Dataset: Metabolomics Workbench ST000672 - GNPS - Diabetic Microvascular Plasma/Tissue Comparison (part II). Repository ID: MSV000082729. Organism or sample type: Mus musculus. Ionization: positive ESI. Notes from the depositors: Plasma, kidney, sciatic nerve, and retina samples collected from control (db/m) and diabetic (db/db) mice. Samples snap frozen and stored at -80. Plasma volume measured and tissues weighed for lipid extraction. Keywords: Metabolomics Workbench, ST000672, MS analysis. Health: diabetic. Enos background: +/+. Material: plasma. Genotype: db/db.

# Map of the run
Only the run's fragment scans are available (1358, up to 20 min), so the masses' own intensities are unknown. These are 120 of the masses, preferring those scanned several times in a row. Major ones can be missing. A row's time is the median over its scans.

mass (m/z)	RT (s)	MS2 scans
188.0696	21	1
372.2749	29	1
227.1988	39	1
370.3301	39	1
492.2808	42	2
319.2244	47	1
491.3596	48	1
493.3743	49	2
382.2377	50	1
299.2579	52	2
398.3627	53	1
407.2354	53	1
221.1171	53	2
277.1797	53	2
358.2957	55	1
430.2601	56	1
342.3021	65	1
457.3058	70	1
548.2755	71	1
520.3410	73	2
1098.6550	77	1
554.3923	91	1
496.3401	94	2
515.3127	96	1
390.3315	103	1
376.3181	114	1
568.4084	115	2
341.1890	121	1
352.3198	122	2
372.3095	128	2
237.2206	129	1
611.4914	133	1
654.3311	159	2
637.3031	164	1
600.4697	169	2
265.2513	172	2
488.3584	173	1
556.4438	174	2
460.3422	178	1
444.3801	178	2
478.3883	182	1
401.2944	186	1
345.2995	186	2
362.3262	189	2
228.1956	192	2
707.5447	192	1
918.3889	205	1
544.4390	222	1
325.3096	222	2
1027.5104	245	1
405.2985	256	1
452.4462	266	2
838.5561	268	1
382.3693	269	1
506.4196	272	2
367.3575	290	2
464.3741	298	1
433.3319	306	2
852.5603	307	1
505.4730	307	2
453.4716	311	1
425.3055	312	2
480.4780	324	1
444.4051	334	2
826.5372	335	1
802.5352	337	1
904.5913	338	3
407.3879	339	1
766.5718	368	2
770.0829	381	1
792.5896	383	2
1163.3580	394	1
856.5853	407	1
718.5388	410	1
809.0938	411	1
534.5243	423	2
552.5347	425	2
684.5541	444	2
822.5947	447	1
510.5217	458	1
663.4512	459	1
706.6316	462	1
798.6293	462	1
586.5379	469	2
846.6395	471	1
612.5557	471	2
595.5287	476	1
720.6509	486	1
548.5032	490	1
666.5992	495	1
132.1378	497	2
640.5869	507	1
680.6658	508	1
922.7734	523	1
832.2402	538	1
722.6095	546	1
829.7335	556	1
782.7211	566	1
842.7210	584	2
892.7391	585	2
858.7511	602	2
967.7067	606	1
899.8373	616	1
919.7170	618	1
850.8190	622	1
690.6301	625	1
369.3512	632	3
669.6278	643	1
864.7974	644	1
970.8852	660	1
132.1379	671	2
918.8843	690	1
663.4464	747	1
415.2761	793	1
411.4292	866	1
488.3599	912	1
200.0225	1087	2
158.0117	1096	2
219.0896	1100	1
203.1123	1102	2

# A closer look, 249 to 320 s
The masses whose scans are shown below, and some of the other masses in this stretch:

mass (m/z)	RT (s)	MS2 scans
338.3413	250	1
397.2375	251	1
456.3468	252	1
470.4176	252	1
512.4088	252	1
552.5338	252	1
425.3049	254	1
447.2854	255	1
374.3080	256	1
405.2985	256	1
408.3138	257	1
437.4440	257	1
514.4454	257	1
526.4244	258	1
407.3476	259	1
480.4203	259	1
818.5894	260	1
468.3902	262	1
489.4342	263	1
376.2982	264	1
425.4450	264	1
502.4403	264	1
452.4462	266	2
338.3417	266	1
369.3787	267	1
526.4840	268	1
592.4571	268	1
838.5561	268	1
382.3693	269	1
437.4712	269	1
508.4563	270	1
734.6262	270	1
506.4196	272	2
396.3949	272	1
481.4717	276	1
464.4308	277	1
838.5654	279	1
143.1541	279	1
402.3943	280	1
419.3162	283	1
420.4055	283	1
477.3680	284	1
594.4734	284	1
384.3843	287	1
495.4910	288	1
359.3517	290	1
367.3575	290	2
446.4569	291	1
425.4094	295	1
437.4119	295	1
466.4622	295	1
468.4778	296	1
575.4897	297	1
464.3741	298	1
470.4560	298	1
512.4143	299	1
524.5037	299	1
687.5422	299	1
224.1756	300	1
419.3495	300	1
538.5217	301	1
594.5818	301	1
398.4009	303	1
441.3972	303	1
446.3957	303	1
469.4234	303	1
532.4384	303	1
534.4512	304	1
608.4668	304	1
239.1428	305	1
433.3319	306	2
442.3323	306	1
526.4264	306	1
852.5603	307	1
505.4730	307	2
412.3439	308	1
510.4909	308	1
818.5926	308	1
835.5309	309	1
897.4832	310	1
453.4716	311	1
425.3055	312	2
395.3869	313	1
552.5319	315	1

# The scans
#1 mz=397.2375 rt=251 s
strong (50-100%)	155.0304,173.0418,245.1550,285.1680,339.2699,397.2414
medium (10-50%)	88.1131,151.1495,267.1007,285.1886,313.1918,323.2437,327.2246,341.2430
By mass alone: 88.1131 C5H14N+. No formula scored well. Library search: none.

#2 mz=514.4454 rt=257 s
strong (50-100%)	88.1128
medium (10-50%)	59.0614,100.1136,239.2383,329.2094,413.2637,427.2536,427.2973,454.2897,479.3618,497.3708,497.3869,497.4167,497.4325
By mass alone: 88.1128 C5H14N+, 59.0614 C2H7N2+. No formula scored well. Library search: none.

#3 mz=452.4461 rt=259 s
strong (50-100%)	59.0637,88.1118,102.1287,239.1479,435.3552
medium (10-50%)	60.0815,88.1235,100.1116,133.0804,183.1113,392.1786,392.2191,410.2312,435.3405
By mass alone: 102.1287 C6H16N+, 100.1116 C6H14N+, 88.1118 C5H14N+, 60.0815 C3H10N+. No formula scored well. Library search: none.

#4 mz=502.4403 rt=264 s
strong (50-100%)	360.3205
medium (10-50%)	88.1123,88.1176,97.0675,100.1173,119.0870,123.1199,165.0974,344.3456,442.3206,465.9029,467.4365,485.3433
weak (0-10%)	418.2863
By mass alone: 88.1123 C5H14N+. No formula scored well. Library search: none.

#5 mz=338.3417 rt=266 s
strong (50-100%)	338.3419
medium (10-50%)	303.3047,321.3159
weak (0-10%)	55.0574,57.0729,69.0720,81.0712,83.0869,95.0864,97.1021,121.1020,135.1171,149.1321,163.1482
Composition C22H44NO+; not identified further. Class: Fatty Acyls.
Annotated peaks:
  338.3419: C22H44NO+ precursor
  321.3159: C22H41O+ (loss of NH3)
  303.3047: C22H39+ (loss of H2O + NH3)
  163.1482: C12H19+
  149.1321: C11H17+
  135.1171: C10H15+
  121.1020: C9H13+
  97.1021: C7H13+
  95.0864: C7H11+

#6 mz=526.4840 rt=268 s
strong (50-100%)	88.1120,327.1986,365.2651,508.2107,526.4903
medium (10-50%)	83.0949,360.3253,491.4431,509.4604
Losses from the precursor: NH3 to 509.4604. By mass alone: 88.1120 C5H14N+. No formula scored well. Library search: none.

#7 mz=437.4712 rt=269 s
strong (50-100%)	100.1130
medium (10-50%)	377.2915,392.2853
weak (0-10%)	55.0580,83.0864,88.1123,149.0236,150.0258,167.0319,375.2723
By mass alone: 100.1130 C6H14N+, 88.1123 C5H14N+, 83.0864 C6H11+. No formula scored well. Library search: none.

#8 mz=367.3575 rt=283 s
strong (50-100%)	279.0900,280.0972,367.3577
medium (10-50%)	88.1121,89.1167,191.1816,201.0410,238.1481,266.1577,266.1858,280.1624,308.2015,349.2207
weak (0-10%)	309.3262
Tentative composition C24H47O2+. A better scan would help confirm this.

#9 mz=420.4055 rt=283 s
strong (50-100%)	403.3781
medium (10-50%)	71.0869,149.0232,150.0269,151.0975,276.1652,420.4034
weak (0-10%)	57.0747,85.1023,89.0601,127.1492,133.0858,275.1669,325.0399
Likely formula C24H50O4 ([M+NH4]+, ion C24H54NO4+).
Annotated peaks:
  420.4034: C24H54NO4+ precursor
  403.3781: C24H51O4+ (loss of NH3)
  151.0975: C6H15O4+
  127.1492: C9H19+
  85.1023: C6H13+

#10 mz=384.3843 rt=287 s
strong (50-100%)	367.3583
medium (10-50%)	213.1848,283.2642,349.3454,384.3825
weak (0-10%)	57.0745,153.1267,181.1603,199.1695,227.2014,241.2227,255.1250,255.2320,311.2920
Composition C24H50NO2+; not identified further. Class: Fatty Acyls.
Annotated peaks:
  384.3825: C24H50NO2+ precursor
  367.3583: C24H47O2+ (loss of NH3)
  349.3454: C24H45O+ (loss of H2O + NH3)
  283.2642: C18H35O2+
  255.2320: C16H31O2+
  227.2014: C14H27O2+
  213.1848: C13H25O2+
  199.1695: C12H23O2+

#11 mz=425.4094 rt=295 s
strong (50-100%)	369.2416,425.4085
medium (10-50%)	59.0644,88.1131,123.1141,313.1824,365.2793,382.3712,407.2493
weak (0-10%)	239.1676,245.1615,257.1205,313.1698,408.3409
By mass alone: 88.1131 C5H14N+. No formula scored well. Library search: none.

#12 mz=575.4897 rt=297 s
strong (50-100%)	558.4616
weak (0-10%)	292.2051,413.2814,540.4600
Tentative composition C34H63N4O3+.
Annotated peaks:
  558.4616: C34H60N3O3+ (loss of NH3)
  292.2051: C21H26N+

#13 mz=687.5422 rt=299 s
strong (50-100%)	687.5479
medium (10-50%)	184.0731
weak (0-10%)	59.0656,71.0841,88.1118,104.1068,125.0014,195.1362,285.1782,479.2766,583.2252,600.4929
Fragments are those of a sphingomyelin. Mass fits SM 33:2;O2, C38H75N2O6P, as [M+H]+. Sum composition; the individual chains are not resolved.
Annotated peaks:
  687.5479: C38H76N2O6P+ precursor
  184.0731: C5H15NO4P+
  104.1068: C5H14NO+

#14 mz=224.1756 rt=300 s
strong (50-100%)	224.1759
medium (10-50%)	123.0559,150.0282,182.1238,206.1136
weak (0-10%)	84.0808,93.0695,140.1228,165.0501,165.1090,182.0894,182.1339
By mass alone: 93.0695 C7H9+, 84.0808 C5H10N+. Often a marker: 84.0808 (lysine or pipecolate immonium); isomers are possible. No formula scored well. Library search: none.

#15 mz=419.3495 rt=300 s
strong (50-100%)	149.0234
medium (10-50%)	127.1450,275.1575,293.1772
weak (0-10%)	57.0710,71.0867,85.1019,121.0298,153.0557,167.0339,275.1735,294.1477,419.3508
By mass alone: 85.1019 C6H13+, 57.0710 C4H9+. No formula scored well. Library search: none.

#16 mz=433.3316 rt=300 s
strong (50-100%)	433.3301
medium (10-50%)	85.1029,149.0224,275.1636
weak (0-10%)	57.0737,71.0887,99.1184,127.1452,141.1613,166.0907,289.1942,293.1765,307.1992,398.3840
Composition C27H45O4+; not identified further. A better scan would help confirm this.

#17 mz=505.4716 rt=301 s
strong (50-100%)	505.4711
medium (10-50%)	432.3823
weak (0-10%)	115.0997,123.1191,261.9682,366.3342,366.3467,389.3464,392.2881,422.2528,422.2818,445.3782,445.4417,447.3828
Formula candidates: C32H61N2O2+ 0.13. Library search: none.

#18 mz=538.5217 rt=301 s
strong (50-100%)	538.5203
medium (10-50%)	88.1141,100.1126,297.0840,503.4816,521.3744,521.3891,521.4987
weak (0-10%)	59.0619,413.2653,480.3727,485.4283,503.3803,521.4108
Losses from the precursor: NH3 to 521.4987. By mass alone: 100.1126 C6H14N+. No formula scored well. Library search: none.

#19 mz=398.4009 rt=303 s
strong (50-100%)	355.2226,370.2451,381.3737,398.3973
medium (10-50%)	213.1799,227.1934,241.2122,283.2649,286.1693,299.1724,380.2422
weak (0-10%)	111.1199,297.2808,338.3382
Tentative composition C25H52NO2+. A better scan would help confirm this.

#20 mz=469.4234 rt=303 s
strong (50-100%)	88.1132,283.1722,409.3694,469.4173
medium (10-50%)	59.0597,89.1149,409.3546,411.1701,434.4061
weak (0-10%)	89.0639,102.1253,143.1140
By mass alone: 88.1132 C5H14N+, 59.0597 C2H7N2+. No formula scored well. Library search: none.

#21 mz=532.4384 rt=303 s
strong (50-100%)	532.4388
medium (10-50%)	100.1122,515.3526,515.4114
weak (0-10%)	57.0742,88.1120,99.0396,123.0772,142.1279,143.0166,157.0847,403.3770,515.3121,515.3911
Losses from the precursor: NH3 to 515.4114. By mass alone: 100.1122 C6H14N+, 88.1120 C5H14N+. No formula scored well. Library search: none.

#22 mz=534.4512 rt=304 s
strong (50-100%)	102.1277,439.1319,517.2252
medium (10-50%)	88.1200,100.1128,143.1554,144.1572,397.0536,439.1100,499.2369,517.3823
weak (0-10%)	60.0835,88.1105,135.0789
By mass alone: 143.1554 C8H19N2+, 102.1277 C6H16N+, 100.1128 C6H14N+. No formula scored well. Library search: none.

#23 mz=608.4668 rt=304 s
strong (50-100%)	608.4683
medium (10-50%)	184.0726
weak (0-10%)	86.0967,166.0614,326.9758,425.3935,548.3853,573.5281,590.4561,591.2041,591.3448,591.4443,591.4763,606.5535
Likely the lipid LPC 24:0 (C32H66NO7P, [M+H]+).
Annotated peaks:
  608.4683: C32H67NO7P+ precursor
  590.4561: C32H65NO6P+ (loss of H2O)
  184.0726: C5H15NO4P+

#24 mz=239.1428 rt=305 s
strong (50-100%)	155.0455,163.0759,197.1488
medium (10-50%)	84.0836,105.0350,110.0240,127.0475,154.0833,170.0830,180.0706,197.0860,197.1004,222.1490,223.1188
Losses from the precursor: C3H9N to 180.0706. No formula scored well. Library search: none.

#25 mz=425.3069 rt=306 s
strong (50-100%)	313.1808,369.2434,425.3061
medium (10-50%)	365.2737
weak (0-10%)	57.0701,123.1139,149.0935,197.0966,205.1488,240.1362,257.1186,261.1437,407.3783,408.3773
Tentative composition C28H41O3+.
Annotated peaks:
  425.3061: C28H41O3+ precursor
  369.2434: C24H33O3+ (loss of C4H8)
  313.1808: C20H25O3+
  257.1186: C16H17O3+
  197.0966: C14H13O+
  57.0701: C4H9+

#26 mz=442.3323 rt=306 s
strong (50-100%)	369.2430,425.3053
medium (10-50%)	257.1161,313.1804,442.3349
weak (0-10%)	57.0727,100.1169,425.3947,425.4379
Composition C28H44NO3+; not identified further.
Annotated peaks:
  442.3349: C28H44NO3+ precursor
  425.3053: C28H41O3+ (loss of NH3)
  369.2430: C24H33O3+ (loss of C4H11N)
  313.1804: C20H25O3+

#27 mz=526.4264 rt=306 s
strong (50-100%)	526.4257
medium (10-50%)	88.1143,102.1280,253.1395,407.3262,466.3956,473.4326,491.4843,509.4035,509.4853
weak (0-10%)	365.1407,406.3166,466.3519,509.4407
Tentative composition C34H56NO3+.

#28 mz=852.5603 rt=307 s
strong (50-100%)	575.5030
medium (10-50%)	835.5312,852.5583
Likely formula C43H79O13P ([M+NH4]+, ion C43H83NO13P+). Class: Glycerophospholipids.
Annotated peaks:
  852.5583: C43H83NO13P+ precursor
  835.5312: C43H80O13P+ (loss of NH3)
  575.5030: C37H67O4+

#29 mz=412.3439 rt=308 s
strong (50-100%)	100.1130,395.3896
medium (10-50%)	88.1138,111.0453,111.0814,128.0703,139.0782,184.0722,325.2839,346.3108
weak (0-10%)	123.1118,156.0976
By mass alone: 111.0814 C7H11O+, 100.1130 C6H14N+. No formula scored well. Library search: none.

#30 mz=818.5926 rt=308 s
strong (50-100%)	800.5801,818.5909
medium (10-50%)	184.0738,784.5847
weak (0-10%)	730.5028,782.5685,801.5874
A weak lead: PC 36:2;O2, C44H84NO10P, [M+H]+.
Annotated peaks:
  818.5909: C44H85NO10P+ precursor
  800.5801: C44H83NO9P+ (loss of H2O)
  782.5685: C44H81NO8P+ (loss of 2 H2O)
  730.5028: C39H73NO9P+ (loss of C5H12O)
  184.0738: C5H15NO4P+

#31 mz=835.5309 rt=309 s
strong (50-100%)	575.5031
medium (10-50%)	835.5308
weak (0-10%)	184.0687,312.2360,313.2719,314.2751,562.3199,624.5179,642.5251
Comes out with scan 28, and the two masses fit one molecule, C43H79O13P, as [M+NH4]+ there and [M+H]+ here. The ion is then C43H80O13P+.
Annotated peaks:
  835.5308: C43H80O13P+ precursor
  575.5031: C37H67O4+

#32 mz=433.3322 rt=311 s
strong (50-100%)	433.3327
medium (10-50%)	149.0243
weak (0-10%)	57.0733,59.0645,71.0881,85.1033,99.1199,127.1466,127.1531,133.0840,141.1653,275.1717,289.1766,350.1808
Likely formula C27H44O4 ([M+H]+, ion C27H45O4+). A better scan would help confirm this.
Annotated peaks:
  433.3327: C27H45O4+ precursor
  149.0243: C8H5O3+

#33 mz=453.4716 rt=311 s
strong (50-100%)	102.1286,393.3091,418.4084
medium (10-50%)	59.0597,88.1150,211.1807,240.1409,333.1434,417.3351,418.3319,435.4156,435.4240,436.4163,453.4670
By mass alone: 102.1286 C6H16N+, 59.0597 C2H7N2+. No formula scored well. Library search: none.

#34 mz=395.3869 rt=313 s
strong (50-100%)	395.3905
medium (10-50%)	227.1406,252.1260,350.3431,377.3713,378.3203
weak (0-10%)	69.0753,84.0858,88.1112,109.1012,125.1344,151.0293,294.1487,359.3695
By mass alone: 109.1012 C8H13+. No formula scored well. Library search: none.

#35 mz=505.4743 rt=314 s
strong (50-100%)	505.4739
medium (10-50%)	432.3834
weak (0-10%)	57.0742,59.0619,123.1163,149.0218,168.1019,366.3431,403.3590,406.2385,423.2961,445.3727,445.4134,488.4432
By mass alone: 123.1163 C9H15+. Formula candidates: C32H61N2O2+ 0.35. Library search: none.

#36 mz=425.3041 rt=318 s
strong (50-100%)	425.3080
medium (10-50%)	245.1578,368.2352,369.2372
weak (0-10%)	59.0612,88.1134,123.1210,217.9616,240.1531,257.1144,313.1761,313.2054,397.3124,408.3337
Tentative composition C28H41O3+. Possibly formed in the source.

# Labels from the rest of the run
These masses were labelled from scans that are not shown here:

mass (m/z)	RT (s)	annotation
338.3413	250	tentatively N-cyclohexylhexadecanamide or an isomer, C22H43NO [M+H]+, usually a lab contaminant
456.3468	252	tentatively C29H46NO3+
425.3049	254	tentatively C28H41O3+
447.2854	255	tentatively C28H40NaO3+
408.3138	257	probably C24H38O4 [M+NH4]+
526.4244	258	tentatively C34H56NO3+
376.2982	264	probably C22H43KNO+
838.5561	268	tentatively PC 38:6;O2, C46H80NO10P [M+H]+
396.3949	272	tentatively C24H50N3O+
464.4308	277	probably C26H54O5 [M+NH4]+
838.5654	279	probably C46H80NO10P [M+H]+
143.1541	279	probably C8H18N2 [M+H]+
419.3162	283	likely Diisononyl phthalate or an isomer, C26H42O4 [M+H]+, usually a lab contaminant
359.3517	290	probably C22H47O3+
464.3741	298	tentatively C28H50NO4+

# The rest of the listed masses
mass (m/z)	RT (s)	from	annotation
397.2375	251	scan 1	unassigned
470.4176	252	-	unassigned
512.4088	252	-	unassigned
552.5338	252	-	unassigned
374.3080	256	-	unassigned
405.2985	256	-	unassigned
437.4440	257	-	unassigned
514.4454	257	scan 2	unassigned
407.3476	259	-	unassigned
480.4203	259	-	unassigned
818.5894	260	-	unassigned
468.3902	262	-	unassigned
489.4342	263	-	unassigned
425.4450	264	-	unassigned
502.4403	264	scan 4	unassigned
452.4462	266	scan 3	unassigned
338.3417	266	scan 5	C22H44NO+
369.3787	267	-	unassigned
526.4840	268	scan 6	unassigned
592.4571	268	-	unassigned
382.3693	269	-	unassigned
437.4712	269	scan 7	unassigned
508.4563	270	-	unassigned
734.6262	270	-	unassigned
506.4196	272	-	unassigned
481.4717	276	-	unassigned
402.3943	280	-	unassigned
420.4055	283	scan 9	probably C24H50O4 [M+NH4]+
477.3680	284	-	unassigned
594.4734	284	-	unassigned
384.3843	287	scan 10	C24H50NO2+
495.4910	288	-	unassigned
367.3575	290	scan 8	tentatively C24H47O2+
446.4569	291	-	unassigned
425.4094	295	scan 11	unassigned
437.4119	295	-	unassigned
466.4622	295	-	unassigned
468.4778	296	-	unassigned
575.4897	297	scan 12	tentatively C34H63N4O3+
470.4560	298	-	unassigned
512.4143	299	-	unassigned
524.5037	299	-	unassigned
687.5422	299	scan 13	SM 33:2;O2, C38H75N2O6P [M+H]+
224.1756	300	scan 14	unassigned
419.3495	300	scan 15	unassigned
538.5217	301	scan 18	unassigned
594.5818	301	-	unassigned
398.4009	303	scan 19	tentatively C25H52NO2+
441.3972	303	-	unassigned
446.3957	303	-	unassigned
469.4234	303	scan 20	unassigned
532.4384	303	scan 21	unassigned
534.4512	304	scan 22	unassigned
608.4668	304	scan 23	likely LPC 24:0, C32H66NO7P [M+H]+
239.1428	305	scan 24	unassigned
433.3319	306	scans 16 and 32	probably C27H44O4 [M+H]+
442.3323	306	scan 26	C28H44NO3+
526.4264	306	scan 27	tentatively C34H56NO3+
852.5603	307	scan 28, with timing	probably [M+NH4]+ of the molecule that gives 835.5309 (C43H79O13P)
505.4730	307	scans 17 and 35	unassigned
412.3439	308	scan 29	unassigned
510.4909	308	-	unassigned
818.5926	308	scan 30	tentatively PC 36:2;O2, C44H84NO10P [M+H]+
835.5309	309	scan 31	probably C43H79O13P [M+H]+
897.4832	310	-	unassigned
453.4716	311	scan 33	unassigned
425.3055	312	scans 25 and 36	tentatively C28H41O3+
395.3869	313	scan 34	unassigned
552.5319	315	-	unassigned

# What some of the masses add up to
- At 309 s, 2 masses probably come from one molecule, C43H79O13P: 835.5309 [M+H]+ and 852.5603 [M+NH4]+.